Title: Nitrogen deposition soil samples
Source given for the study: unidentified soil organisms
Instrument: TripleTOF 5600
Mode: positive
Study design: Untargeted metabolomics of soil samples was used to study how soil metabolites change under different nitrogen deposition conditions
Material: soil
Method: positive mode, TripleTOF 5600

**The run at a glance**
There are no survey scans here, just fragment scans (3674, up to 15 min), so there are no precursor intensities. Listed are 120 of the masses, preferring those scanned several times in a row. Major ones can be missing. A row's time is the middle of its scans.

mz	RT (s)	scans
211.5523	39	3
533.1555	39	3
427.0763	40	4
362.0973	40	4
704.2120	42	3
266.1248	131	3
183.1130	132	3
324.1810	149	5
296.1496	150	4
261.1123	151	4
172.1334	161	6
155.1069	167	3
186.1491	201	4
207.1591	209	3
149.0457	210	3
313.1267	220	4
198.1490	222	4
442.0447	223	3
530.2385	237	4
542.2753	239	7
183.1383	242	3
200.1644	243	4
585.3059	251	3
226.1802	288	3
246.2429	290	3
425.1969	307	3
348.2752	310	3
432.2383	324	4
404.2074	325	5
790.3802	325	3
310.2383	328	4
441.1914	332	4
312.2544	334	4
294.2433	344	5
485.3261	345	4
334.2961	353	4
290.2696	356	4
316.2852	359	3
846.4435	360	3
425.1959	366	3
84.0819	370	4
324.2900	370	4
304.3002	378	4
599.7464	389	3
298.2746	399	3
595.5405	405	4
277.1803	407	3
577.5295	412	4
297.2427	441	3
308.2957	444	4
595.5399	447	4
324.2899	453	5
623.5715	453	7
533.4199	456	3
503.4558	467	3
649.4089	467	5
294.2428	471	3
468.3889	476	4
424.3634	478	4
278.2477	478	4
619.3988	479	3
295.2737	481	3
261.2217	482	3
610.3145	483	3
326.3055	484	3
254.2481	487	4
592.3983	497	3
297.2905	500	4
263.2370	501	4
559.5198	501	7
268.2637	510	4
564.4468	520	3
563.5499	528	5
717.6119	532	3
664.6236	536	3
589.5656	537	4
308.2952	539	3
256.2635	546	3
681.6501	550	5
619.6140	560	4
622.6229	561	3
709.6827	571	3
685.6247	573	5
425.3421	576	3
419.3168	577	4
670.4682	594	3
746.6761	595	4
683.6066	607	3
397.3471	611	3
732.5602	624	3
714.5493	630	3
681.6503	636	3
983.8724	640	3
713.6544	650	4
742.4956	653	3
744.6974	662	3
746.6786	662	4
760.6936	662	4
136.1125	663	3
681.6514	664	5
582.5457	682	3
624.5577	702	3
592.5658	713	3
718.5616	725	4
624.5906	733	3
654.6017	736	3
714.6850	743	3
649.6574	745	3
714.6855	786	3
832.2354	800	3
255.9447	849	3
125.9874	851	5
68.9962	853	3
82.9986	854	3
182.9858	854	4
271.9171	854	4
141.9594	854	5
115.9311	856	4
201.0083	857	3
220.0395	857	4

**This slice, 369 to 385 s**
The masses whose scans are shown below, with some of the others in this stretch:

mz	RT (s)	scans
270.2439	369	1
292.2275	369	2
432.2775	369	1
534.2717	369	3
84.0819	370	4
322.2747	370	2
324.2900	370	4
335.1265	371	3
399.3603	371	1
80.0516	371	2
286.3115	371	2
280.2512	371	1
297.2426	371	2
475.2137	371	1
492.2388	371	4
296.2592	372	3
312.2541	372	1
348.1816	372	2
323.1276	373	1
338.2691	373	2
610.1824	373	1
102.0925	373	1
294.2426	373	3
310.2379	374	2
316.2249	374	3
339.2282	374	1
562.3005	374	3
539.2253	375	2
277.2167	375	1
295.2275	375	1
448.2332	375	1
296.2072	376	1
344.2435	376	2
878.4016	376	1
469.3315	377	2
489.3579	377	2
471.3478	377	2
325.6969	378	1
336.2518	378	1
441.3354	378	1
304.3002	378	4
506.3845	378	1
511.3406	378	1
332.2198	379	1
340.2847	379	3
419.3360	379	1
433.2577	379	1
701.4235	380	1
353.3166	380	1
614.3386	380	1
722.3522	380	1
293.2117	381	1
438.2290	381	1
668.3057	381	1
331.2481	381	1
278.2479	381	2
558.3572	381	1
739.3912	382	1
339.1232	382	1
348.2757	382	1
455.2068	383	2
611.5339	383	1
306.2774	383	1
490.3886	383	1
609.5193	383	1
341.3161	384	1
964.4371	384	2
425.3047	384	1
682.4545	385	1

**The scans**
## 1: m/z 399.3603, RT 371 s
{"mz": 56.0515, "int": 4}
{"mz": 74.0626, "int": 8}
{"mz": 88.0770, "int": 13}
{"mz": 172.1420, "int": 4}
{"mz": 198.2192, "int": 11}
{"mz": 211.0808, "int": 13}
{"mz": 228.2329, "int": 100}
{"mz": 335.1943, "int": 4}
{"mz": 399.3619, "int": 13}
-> Composition C23H47N2O3+; not identified further. This scan alone may not settle the call.
Peaks:
  m/z 88.0770 C4H10NO+
  m/z 228.2329 C14H30NO+
  m/z 399.3619 C23H47N2O3+ precursor

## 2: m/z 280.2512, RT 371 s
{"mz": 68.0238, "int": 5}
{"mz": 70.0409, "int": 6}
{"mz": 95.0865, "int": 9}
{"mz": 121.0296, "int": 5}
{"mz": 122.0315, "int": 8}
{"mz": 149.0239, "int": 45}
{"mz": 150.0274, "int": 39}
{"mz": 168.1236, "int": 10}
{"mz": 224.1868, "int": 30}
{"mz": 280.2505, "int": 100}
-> Best ion formula, uncertain: C15H30N5+.

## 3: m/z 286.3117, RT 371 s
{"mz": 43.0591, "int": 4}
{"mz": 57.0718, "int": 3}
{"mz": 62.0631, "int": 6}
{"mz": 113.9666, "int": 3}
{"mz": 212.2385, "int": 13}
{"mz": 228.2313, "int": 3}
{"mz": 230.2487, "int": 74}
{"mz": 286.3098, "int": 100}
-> Ion C18H40NO+, likely [M+H]+ of C18H39NO; structure open.
Peaks:
  m/z 212.2385 C14H30N+ loss of C4H10O
  m/z 230.2487 C14H32NO+ loss of C4H8
  m/z 286.3098 C18H40NO+ precursor

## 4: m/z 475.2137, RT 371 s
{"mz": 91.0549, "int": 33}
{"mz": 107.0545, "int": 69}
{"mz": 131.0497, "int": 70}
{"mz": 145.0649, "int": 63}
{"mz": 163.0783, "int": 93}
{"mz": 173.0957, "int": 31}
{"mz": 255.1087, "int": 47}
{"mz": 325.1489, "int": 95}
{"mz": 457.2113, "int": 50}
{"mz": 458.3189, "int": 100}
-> Composition C29H31O6+; not identified further. This ion alone may not settle the call. Some main peaks are unassigned, so the spectrum may be mixed.

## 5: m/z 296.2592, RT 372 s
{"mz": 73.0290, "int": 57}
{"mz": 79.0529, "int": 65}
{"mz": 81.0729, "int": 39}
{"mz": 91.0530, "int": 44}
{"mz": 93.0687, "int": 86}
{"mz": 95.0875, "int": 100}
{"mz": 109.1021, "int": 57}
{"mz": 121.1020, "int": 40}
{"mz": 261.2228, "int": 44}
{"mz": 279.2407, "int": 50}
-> Composition C18H34NO2+; not identified further.
Peaks:
  m/z 73.0290 C3H5O2+
  m/z 79.0529 C6H7+
  m/z 91.0530 C7H7+
  m/z 93.0687 C7H9+
  m/z 109.1021 C8H13+
  m/z 121.1020 C9H13+
  m/z 261.2228 C18H29O+ loss of H2O + NH3

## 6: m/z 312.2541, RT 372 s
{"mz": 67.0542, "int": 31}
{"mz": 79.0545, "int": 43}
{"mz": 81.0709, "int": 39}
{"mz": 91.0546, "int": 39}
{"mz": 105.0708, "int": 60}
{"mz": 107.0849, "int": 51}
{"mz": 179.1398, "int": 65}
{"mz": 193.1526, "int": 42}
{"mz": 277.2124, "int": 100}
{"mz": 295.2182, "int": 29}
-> Composition C18H34NO3+; not identified further. This scan alone may not settle the call.
Peaks:
  m/z 67.0542 C5H7+
  m/z 79.0545 C6H7+
  m/z 81.0709 C6H9+
  m/z 91.0546 C7H7+
  m/z 105.0708 C8H9+
  m/z 107.0849 C8H11+

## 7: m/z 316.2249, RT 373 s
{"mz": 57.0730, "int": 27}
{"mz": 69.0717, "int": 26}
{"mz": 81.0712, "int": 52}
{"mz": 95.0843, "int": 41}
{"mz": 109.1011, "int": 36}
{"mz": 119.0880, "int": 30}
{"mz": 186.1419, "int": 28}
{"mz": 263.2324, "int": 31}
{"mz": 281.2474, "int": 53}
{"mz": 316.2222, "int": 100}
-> Composition C18H31NNaO2+; not identified further. This ion alone may not settle the call.

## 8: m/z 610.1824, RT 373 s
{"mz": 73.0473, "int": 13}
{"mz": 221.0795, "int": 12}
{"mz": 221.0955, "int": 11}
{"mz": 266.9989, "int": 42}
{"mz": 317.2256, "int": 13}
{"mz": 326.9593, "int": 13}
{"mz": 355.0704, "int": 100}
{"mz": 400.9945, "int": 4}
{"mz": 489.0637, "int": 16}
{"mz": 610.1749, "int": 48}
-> Likely siloxane background ion. This scan alone may not settle the call.

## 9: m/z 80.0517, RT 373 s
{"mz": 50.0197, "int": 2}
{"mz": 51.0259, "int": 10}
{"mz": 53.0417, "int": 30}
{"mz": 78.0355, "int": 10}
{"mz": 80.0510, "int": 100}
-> Composition C5H6N+; not identified further.

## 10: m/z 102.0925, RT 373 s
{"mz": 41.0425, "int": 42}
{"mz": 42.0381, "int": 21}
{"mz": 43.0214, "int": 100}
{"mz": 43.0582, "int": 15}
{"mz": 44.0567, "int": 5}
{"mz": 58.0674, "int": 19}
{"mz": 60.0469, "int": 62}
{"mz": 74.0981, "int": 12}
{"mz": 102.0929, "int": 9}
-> Composition C5H12NO+; not identified further. This ion alone may not settle the call. Some main peaks are unassigned, so the spectrum may be mixed.

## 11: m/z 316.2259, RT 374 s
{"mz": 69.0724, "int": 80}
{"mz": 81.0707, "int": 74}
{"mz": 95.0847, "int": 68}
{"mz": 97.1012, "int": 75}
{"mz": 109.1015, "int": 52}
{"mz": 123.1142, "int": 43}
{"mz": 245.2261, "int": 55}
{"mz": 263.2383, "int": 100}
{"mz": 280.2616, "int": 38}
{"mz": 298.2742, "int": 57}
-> By mass alone: 109.1015 C8H13+, 97.1012 C7H13+, 81.0707 C6H9+.

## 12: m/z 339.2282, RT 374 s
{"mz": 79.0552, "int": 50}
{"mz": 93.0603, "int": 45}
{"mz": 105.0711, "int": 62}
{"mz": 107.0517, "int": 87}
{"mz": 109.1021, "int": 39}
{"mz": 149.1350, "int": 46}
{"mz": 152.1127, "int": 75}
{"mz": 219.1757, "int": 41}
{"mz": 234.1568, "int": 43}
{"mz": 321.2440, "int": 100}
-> By mass alone: 109.1021 C8H13+, 105.0711 C8H9+, 79.0552 C6H7+.

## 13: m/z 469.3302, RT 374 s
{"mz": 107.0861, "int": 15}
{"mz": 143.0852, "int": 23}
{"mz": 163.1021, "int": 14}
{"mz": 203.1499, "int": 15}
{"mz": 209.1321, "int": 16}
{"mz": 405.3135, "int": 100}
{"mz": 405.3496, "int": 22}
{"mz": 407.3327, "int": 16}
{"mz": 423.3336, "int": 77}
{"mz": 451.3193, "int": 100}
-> Best ion formula, uncertain: C30H45O4+.
Peaks:
  m/z 107.0861 C8H11+
  m/z 143.0852 C11H11+
  m/z 209.1321 C16H17+
  m/z 405.3135 C29H41O+ loss of CH2O2 + H2O
  m/z 407.3327 C29H43O+ loss of CH2O3
  m/z 451.3193 C30H43O3+ loss of H2O

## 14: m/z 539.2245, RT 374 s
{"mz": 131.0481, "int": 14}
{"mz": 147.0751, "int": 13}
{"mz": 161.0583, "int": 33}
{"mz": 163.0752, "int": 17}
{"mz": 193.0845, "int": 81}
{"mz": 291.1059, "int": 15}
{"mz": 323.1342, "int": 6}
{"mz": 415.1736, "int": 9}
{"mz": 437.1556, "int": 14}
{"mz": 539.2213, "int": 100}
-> Ion C28H36NaO9+, likely [M+Na]+ of C28H36O9; structure open. Likely class: Phenols. This ion alone may not settle the call.
Peaks:
  m/z 161.0583 C8H10NaO2+
  m/z 163.0752 C10H11O2+
  m/z 437.1556 C23H26NaO7+
  m/z 539.2213 C28H36NaO9+ precursor

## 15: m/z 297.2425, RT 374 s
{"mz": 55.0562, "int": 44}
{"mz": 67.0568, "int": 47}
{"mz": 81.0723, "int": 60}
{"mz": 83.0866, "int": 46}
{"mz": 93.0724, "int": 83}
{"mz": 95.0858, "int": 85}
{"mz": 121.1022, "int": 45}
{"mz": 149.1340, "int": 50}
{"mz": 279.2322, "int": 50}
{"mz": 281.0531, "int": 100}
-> Composition C18H33O3+; not identified further. Some main peaks are unassigned, so the spectrum may be mixed.

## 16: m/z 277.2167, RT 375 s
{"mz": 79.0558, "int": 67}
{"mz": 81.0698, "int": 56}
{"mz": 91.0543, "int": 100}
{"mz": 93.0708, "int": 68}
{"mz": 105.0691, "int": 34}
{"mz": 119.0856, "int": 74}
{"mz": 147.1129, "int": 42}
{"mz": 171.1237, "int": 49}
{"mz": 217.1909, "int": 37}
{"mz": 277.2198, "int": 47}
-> Composition C18H29O2+; not identified further.
Candidates for C18H28O2 [M+H]+, with the chance of each:
  Bolandiol, CC12CCC3C4CCC(O)C=C4CCC3C1CCC2O (0.07)
  19-Nor-5-androstenediol, CC12CCC3C4CCC(O)CC4=CCC3C1CCC2O (0.04)
  19 norandrosterone, CC12CCC3C4CCC(O)CC4CCC3C1CCC2=O (0.04)
  17beta-hydroxy-5beta-estran-3-one, CC12CCC3C4CCC(=O)CC4CCC3C1CCC2O (0.04)
  not listed (0.81)
Peaks:
  m/z 79.0558 C6H7+
  m/z 81.0698 C6H9+
  m/z 91.0543 C7H7+
  m/z 93.0708 C7H9+
  m/z 105.0691 C8H9+
  m/z 119.0856 C9H11+
  m/z 277.2198 C18H29O2+ precursor

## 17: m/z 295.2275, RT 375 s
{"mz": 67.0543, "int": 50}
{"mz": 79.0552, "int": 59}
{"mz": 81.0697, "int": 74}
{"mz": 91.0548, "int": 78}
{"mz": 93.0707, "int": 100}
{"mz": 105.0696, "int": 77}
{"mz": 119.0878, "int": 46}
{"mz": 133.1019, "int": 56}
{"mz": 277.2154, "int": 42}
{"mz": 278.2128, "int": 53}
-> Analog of Oxandrolone (CC12COC(=O)CC1CCC1C2CCC2(C)C1CCC2(C)O); mass difference -12.0000, -C. (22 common, 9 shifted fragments) So [M+H]+ of C18H30O3. The scaffold is a hypothesis.
Peaks:
  m/z 67.0543 C5H7+
  m/z 79.0552 C6H7+
  m/z 81.0697 C6H9+
  m/z 91.0548 C7H7+
  m/z 93.0707 C7H9+
  m/z 105.0696 C8H9+
  m/z 133.1019 C10H13+
  m/z 277.2154 C18H29O2+ loss of H2O

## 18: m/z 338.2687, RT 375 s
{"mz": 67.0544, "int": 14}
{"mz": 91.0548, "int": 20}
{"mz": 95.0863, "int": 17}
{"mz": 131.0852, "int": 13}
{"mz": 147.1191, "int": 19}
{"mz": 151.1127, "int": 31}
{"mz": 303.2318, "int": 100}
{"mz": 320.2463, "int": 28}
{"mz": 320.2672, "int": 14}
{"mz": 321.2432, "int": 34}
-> Candidate ion formulas, none certain: C20H36NO3+, score 0.82. If C20H36NO3+: fragments: 321.2432 C20H33O3+, 303.2318 C20H31O2+, 151.1127 C10H15O+, 131.0852 C10H11+, 95.0863 C7H11+, 91.0548 C7H7+, 67.0544 C5H7+. Neutral losses: NH3 to 321.2432, H2O + NH3 to 303.2318.

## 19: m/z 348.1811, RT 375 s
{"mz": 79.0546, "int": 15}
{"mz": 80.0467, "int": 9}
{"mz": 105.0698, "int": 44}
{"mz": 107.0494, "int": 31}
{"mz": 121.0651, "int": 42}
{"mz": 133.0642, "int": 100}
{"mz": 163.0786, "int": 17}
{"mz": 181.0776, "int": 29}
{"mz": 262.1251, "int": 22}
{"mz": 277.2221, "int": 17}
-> Composition C19H26NO5+; not identified further. This scan alone may not settle the call.
Peaks:
  m/z 79.0546 C6H7+
  m/z 105.0698 C8H9+
  m/z 107.0494 C7H7O+
  m/z 121.0651 C8H9O+
  m/z 133.0642 C9H9O+
  m/z 262.1251 C18H16NO+

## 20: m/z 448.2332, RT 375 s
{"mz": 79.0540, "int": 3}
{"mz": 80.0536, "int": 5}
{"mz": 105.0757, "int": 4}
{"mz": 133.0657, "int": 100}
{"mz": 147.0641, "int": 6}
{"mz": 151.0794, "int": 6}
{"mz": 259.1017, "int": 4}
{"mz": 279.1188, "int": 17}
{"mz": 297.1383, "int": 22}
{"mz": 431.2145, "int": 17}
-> Composition C24H34NO7+; not identified further.
Peaks:
  m/z 133.0657 C9H9O+
  m/z 147.0641 C6H11O4+

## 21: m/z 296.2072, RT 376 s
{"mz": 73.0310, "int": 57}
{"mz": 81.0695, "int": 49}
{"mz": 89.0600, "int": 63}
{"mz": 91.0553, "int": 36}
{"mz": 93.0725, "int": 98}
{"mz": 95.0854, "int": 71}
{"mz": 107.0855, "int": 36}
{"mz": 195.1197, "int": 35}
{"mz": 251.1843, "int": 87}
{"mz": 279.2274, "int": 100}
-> Neutral losses: CH3NO to 251.1843. By mass alone: 91.0553 C7H7+, 89.0600 C4H9O2+. Often a marker: 91.0553 (benzyl or tropylium), 89.0600 (polyethylene glycol unit); isomers are possible.

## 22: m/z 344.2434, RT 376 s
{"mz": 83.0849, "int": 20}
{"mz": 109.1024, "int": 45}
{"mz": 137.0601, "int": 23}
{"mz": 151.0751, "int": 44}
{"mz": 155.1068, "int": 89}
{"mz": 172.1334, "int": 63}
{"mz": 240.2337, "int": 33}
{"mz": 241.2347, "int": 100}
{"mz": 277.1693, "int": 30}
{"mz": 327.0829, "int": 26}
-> Best ion formula, uncertain: C18H34NO5+.
Peaks:
  m/z 83.0849 C6H11+
  m/z 109.1024 C8H13+
  m/z 137.0601 C8H9O2+
  m/z 151.0751 C9H11O2+
  m/z 155.1068 C9H15O2+
  m/z 172.1334 C9H18NO2+
  m/z 240.2337 C15H30NO+

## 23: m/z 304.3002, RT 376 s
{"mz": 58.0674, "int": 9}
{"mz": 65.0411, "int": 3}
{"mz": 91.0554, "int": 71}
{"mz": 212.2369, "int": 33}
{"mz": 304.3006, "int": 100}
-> Benzododecinium, CCCCCCCCCCCC[N+](C)(C)Cc1ccccc1 or a close isomer (C21H38N, [M]+). Likely class: Benzene and substituted derivatives.
Candidates for C21H38N [M]+, with the chance of each:
  Benzododecinium, CCCCCCCCCCCC[N+](C)(C)Cc1ccccc1 (0.48)
  not listed (0.52)
Peaks:
  m/z 91.0554 C7H7+
  m/z 212.2369 C14H30N+ loss of C7H8
  m/z 304.3006 C21H38N+ precursor

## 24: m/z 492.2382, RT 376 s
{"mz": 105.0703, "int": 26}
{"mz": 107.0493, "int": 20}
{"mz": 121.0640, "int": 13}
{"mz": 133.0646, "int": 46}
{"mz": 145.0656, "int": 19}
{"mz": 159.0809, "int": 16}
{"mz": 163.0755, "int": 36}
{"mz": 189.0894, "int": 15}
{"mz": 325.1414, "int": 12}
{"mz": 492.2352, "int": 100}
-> Ion C29H34NO6+, likely [M+NH4]+ of C29H30O6; structure open.
Candidates for C29H30O6 [M+NH4]+, with the chance of each:
  c1ccc(OCC2CO2)c(Cc2cccc(Cc3ccccc3OCC3CO3)c2OCC2CO2)c1 (0.09)
  CC(c1ccc(OCC2CO2)cc1)(c1ccc(OCC2CO2)cc1)c1ccc(OCC2CO2)cc1 (0.06)
  c1cc(OCC2CO2)ccc1Cc1ccc(Cc2ccc(OCC3CO3)cc2)c(OCC2CO2)c1 (0.04)
  not listed (0.81)
Peaks:
  m/z 105.0703 C8H9+
  m/z 107.0493 C7H7O+
  m/z 121.0640 C8H9O+
  m/z 133.0646 C9H9O+
  m/z 145.0656 C10H9O+
  m/z 159.0809 C11H11O+
  m/z 163.0755 C10H11O2+
  m/z 325.1414 C20H21O4+
  m/z 492.2352 C29H34NO6+ precursor

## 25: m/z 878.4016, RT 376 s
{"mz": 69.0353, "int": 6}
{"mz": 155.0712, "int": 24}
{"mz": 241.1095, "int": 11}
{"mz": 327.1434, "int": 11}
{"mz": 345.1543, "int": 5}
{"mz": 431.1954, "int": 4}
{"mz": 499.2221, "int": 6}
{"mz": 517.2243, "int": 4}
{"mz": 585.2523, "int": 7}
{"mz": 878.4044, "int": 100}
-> Ion C40H64NO20+, likely [M+NH4]+ of C40H60O20; structure open.
Candidates for C40H60O20 [M+NH4]+, with the chance of each:
  CC1CC(=O)OC(C)CC(=O)OC(C)CC(=O)OC(C)CC(=O)OC(C)CC(=O)OC(C)CC(=O)OC(C)CC(=O)OC(C)CC(=O)OC(C)CC(=O)OC(C)CC(=O)O1 (in silico) (0.19)
  not listed (0.81)
Peaks:
  m/z 155.0712 C8H11O3+
  m/z 241.1095 C12H17O5+
  m/z 327.1434 C16H23O7+
  m/z 345.1543 C16H25O8+
  m/z 499.2221 C24H35O11+
  m/z 517.2243 C24H37O12+
  m/z 585.2523 C28H41O13+
  m/z 878.4044 C40H64NO20+ precursor

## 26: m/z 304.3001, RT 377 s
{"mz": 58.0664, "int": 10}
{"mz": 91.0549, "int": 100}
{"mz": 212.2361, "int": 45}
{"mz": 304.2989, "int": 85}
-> Benzododecinium, CCCCCCCCCCCC[N+](C)(C)Cc1ccccc1 or a close isomer (C21H38N, [M]+). Likely class: Benzene and substituted derivatives.
Candidates for C21H38N [M]+, with the chance of each:
  Benzododecinium, CCCCCCCCCCCC[N+](C)(C)Cc1ccccc1 (0.48)
  not listed (0.52)
Peaks:
  m/z 58.0664 C3H8N+
  m/z 91.0549 C7H7+
  m/z 212.2361 C14H30N+ loss of C7H8
  m/z 304.2989 C21H38N+ precursor

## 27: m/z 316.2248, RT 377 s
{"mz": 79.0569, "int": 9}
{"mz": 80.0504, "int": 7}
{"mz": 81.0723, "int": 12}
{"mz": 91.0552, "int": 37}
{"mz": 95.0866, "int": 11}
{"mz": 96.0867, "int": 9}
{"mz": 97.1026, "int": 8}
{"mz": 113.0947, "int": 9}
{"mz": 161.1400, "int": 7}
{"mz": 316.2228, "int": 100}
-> Best ion formula, uncertain: C18H31NNaO2+. This ion alone may not settle the call.
Peaks:
  m/z 80.0504 C5H6N+
  m/z 91.0552 C7H7+
  m/z 95.0866 C7H11+
  m/z 97.1026 C7H13+
  m/z 316.2228 C18H31NNaO2+ precursor

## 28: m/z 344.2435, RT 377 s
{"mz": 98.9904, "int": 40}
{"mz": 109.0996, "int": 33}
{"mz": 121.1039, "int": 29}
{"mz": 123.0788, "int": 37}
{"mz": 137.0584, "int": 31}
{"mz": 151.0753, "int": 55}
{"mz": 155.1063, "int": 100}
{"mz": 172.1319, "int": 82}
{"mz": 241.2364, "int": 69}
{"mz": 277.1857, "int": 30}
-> Best ion formula, uncertain: C18H34NO5+.

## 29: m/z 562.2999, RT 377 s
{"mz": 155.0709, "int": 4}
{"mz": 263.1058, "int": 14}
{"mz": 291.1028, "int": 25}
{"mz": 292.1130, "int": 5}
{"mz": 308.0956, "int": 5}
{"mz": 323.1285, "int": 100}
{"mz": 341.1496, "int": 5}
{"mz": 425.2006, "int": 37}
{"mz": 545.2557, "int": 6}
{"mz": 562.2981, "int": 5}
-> Best ion formula, uncertain: C30H44NO9+. Some main peaks are unassigned, so the spectrum may be mixed.

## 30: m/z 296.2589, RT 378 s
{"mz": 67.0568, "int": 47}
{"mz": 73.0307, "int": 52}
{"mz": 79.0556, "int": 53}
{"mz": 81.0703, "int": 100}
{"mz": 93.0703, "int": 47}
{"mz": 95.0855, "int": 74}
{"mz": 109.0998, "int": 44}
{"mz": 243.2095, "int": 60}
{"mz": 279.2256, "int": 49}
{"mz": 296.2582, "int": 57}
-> Composition C18H34NO2+; not identified further.
Peaks:
  m/z 79.0556 C6H7+
  m/z 81.0703 C6H9+
  m/z 93.0703 C7H9+
  m/z 95.0855 C7H11+
  m/z 243.2095 C18H27+ loss of 2 H2O + NH3
  m/z 296.2582 C18H34NO2+ precursor

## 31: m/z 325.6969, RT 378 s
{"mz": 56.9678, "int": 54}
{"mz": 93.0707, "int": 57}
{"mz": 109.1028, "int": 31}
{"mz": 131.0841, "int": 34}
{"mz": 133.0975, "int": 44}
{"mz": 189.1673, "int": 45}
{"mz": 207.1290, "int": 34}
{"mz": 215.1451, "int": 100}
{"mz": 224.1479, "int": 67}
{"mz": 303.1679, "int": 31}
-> By mass alone: 109.1028 C8H13+, 93.0707 C7H9+.

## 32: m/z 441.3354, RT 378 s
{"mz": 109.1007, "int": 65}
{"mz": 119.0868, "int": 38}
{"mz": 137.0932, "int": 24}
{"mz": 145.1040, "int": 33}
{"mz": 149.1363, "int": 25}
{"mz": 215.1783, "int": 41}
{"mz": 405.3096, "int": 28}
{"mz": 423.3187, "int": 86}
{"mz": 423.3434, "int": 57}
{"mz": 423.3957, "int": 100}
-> Best ion formula, uncertain: C29H45O3+. Possibly formed in the source.

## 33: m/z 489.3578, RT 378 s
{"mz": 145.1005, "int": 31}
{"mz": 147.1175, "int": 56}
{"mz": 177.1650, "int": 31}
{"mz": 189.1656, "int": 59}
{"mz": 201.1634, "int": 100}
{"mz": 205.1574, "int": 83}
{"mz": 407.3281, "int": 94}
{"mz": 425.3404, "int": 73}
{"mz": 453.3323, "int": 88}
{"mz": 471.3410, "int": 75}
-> Ion C30H49O5+, likely [M+H]+ of C30H48O5; structure open. Likely class: Prenol lipids.
Peaks:
  m/z 145.1005 C11H13+
  m/z 147.1175 C11H15+
  m/z 177.1650 C13H21+
  m/z 189.1656 C14H21+
  m/z 201.1634 C15H21+
  m/z 205.1574 C14H21O+
  m/z 407.3281 C29H43O+
  m/z 425.3404 C29H45O2+ loss of CH2O2 + H2O

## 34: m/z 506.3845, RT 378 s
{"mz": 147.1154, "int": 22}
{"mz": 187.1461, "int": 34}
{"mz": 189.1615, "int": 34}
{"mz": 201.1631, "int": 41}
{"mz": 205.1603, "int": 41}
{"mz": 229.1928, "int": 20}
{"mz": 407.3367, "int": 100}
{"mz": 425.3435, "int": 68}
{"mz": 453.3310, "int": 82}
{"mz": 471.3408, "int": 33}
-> Elutes with scan 33, and together they fit one molecule, C30H48O5, as [M+H]+ there and [M+NH4]+ here. The ion is then C30H52NO5+.
Peaks:
  m/z 201.1631 C15H21+
  m/z 205.1603 C14H21O+
  m/z 425.3435 C29H45O2+

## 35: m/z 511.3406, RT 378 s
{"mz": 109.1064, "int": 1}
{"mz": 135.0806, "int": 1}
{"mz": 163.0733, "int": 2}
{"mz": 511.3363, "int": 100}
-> Elutes with scan 33, and together they fit one molecule, C30H48O5, as [M+H]+ there and [M+Na]+ here. That would make the ion C30H48NaO5+.
Candidates for C30H48O5 [M+Na]+, with the chance of each:
  CCC1(C)C(C)(CC)C12COC(C(C)(C)COC(=O)CCc1cc(C)c(O)c(C(C)(C)C)c1)OC2 (0.08)
  CC1(C)CCCC2(C)C1CCC(C)(O)C2CCC(=CCC(O)c1ccoc1)COC1CCCCO1 (0.04)
  not listed (0.88)
Peaks:
  m/z 135.0806 C9H11O+
  m/z 163.0733 C8H12NaO2+
  m/z 511.3363 C30H48NaO5+ precursor

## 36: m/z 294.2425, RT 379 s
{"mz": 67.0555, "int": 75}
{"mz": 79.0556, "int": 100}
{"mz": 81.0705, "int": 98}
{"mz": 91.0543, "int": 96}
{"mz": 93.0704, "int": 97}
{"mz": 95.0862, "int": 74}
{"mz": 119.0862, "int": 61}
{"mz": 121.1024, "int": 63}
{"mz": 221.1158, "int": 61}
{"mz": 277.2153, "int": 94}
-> Composition C18H32NO2+; not identified further.
Peaks:
  m/z 67.0555 C5H7+
  m/z 79.0556 C6H7+
  m/z 81.0705 C6H9+
  m/z 91.0543 C7H7+
  m/z 93.0704 C7H9+
  m/z 95.0862 C7H11+
  m/z 119.0862 C9H11+
  m/z 121.1024 C9H13+
  m/z 277.2153 C18H29O2+ loss of NH3

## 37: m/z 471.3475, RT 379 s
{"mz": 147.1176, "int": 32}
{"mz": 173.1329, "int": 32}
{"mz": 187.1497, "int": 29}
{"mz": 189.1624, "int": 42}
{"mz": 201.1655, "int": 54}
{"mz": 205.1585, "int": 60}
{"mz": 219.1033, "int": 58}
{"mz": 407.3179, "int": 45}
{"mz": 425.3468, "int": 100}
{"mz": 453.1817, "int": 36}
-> Appears at about the same time as scan 33, and together they fit one molecule, C30H48O5, as [M+H]+ there and [M+H-H2O]+ here. The ion is then C30H47O4+.
Peaks:
  m/z 147.1176 C11H15+
  m/z 173.1329 C13H17+
  m/z 187.1497 C14H19+
  m/z 201.1655 C15H21+
  m/z 205.1585 C14H21O+
  m/z 219.1033 C13H15O3+
  m/z 407.3179 C25H43O4+ loss of C5H4

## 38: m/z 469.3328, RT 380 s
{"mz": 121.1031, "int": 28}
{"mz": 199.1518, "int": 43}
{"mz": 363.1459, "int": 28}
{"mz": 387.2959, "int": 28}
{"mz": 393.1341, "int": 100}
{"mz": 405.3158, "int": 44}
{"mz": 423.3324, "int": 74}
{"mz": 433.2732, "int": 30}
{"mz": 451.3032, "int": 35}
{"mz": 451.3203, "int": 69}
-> Best ion formula, uncertain: C30H45O4+.

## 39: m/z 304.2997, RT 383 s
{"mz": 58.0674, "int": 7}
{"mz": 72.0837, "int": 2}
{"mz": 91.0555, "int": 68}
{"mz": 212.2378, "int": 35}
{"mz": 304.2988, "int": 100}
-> Benzododecinium, CCCCCCCCCCCC[N+](C)(C)Cc1ccccc1 or a close isomer (C21H38N, [M]+). Likely class: Benzene and substituted derivatives.
Candidates for C21H38N [M]+, with the chance of each:
  Benzododecinium, CCCCCCCCCCCC[N+](C)(C)Cc1ccccc1 (0.48)
  not listed (0.52)
Peaks:
  m/z 91.0555 C7H7+
  m/z 212.2378 C14H30N+ loss of C7H8
  m/z 304.2988 C21H38N+ precursor

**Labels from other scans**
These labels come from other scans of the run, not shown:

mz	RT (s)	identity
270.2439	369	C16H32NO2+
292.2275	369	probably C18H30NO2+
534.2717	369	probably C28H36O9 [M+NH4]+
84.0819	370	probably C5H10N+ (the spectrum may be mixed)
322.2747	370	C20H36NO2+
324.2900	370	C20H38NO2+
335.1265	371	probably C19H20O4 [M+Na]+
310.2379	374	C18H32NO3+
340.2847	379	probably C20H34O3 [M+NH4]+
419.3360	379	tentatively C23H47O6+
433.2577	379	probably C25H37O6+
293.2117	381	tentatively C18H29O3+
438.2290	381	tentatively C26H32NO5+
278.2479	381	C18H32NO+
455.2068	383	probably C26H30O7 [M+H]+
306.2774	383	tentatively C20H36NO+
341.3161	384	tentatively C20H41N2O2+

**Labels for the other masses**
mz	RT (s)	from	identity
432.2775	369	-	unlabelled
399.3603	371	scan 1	probably C23H47N2O3+
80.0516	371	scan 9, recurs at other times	probably C5H6N+ (perhaps background, or a peak's tail)
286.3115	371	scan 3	probably C18H39NO [M+H]+
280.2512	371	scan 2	tentatively C15H30N5+
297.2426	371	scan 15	probably C18H33O3+ (the spectrum may be mixed)
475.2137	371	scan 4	probably C29H31O6+ (the spectrum may be mixed)
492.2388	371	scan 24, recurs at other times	probably C29H30O6 [M+NH4]+ (perhaps background, or a peak's tail)
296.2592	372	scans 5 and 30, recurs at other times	C18H34NO2+ (perhaps background, or a peak's tail)
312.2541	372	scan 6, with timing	probably [M+NH4]+ of the molecule that gives 295.2275 (C18H30O3)
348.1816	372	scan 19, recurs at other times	probably C19H26NO5+ (perhaps background, or a peak's tail)
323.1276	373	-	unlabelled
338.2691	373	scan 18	unlabelled
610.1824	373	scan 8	probably a siloxane background ion
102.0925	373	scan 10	probably C5H12NO+ (the spectrum may be mixed)
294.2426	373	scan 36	C18H32NO2+
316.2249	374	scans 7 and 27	probably C18H31NNaO2+
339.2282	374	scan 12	unlabelled
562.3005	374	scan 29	tentatively C30H44NO9+ (the spectrum may be mixed)
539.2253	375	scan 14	probably C28H36O9 [M+Na]+
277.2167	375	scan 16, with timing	probably [M+H-H2O]+ of the molecule that gives 295.2275 (C18H30O3)
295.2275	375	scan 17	probably C18H30O3 [M+H]+
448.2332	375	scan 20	C24H34NO7+
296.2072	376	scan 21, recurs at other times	unlabelled (perhaps background, or a peak's tail)
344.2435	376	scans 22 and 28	tentatively C18H34NO5+
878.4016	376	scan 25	probably C40H60O20 [M+NH4]+
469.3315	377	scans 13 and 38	tentatively C30H45O4+
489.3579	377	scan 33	probably C30H48O5 [M+H]+
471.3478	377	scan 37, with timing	probably [M+H-H2O]+ of the molecule that gives 489.3579 (C30H48O5)
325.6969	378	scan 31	unlabelled
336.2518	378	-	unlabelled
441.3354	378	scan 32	tentatively C29H45O3+
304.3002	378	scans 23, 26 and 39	Benzododecinium or an isomer, C21H38N [M]+, usually a lab contaminant
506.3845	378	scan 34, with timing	probably [M+NH4]+ of the molecule that gives 489.3579 (C30H48O5)
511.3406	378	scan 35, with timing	probably [M+Na]+ of the molecule that gives 489.3579 (C30H48O5)
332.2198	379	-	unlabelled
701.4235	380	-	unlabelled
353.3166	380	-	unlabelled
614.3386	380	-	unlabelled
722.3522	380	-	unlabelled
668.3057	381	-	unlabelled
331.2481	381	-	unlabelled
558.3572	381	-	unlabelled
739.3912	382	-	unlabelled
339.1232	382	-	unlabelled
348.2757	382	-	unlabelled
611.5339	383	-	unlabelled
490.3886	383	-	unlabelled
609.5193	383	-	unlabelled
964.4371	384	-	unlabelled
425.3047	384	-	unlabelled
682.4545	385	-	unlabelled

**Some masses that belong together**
- At 375 s, 3 masses probably come from one molecule, C18H30O3: 295.2275 [M+H]+, 312.2541 [M+NH4]+ and 277.2167 [M+H-H2O]+.
- At 377 s, 4 masses probably come from one molecule, C30H48O5: 489.3579 [M+H]+, 511.3406 [M+Na]+, 506.3845 [M+NH4]+ and 471.3478 [M+H-H2O]+.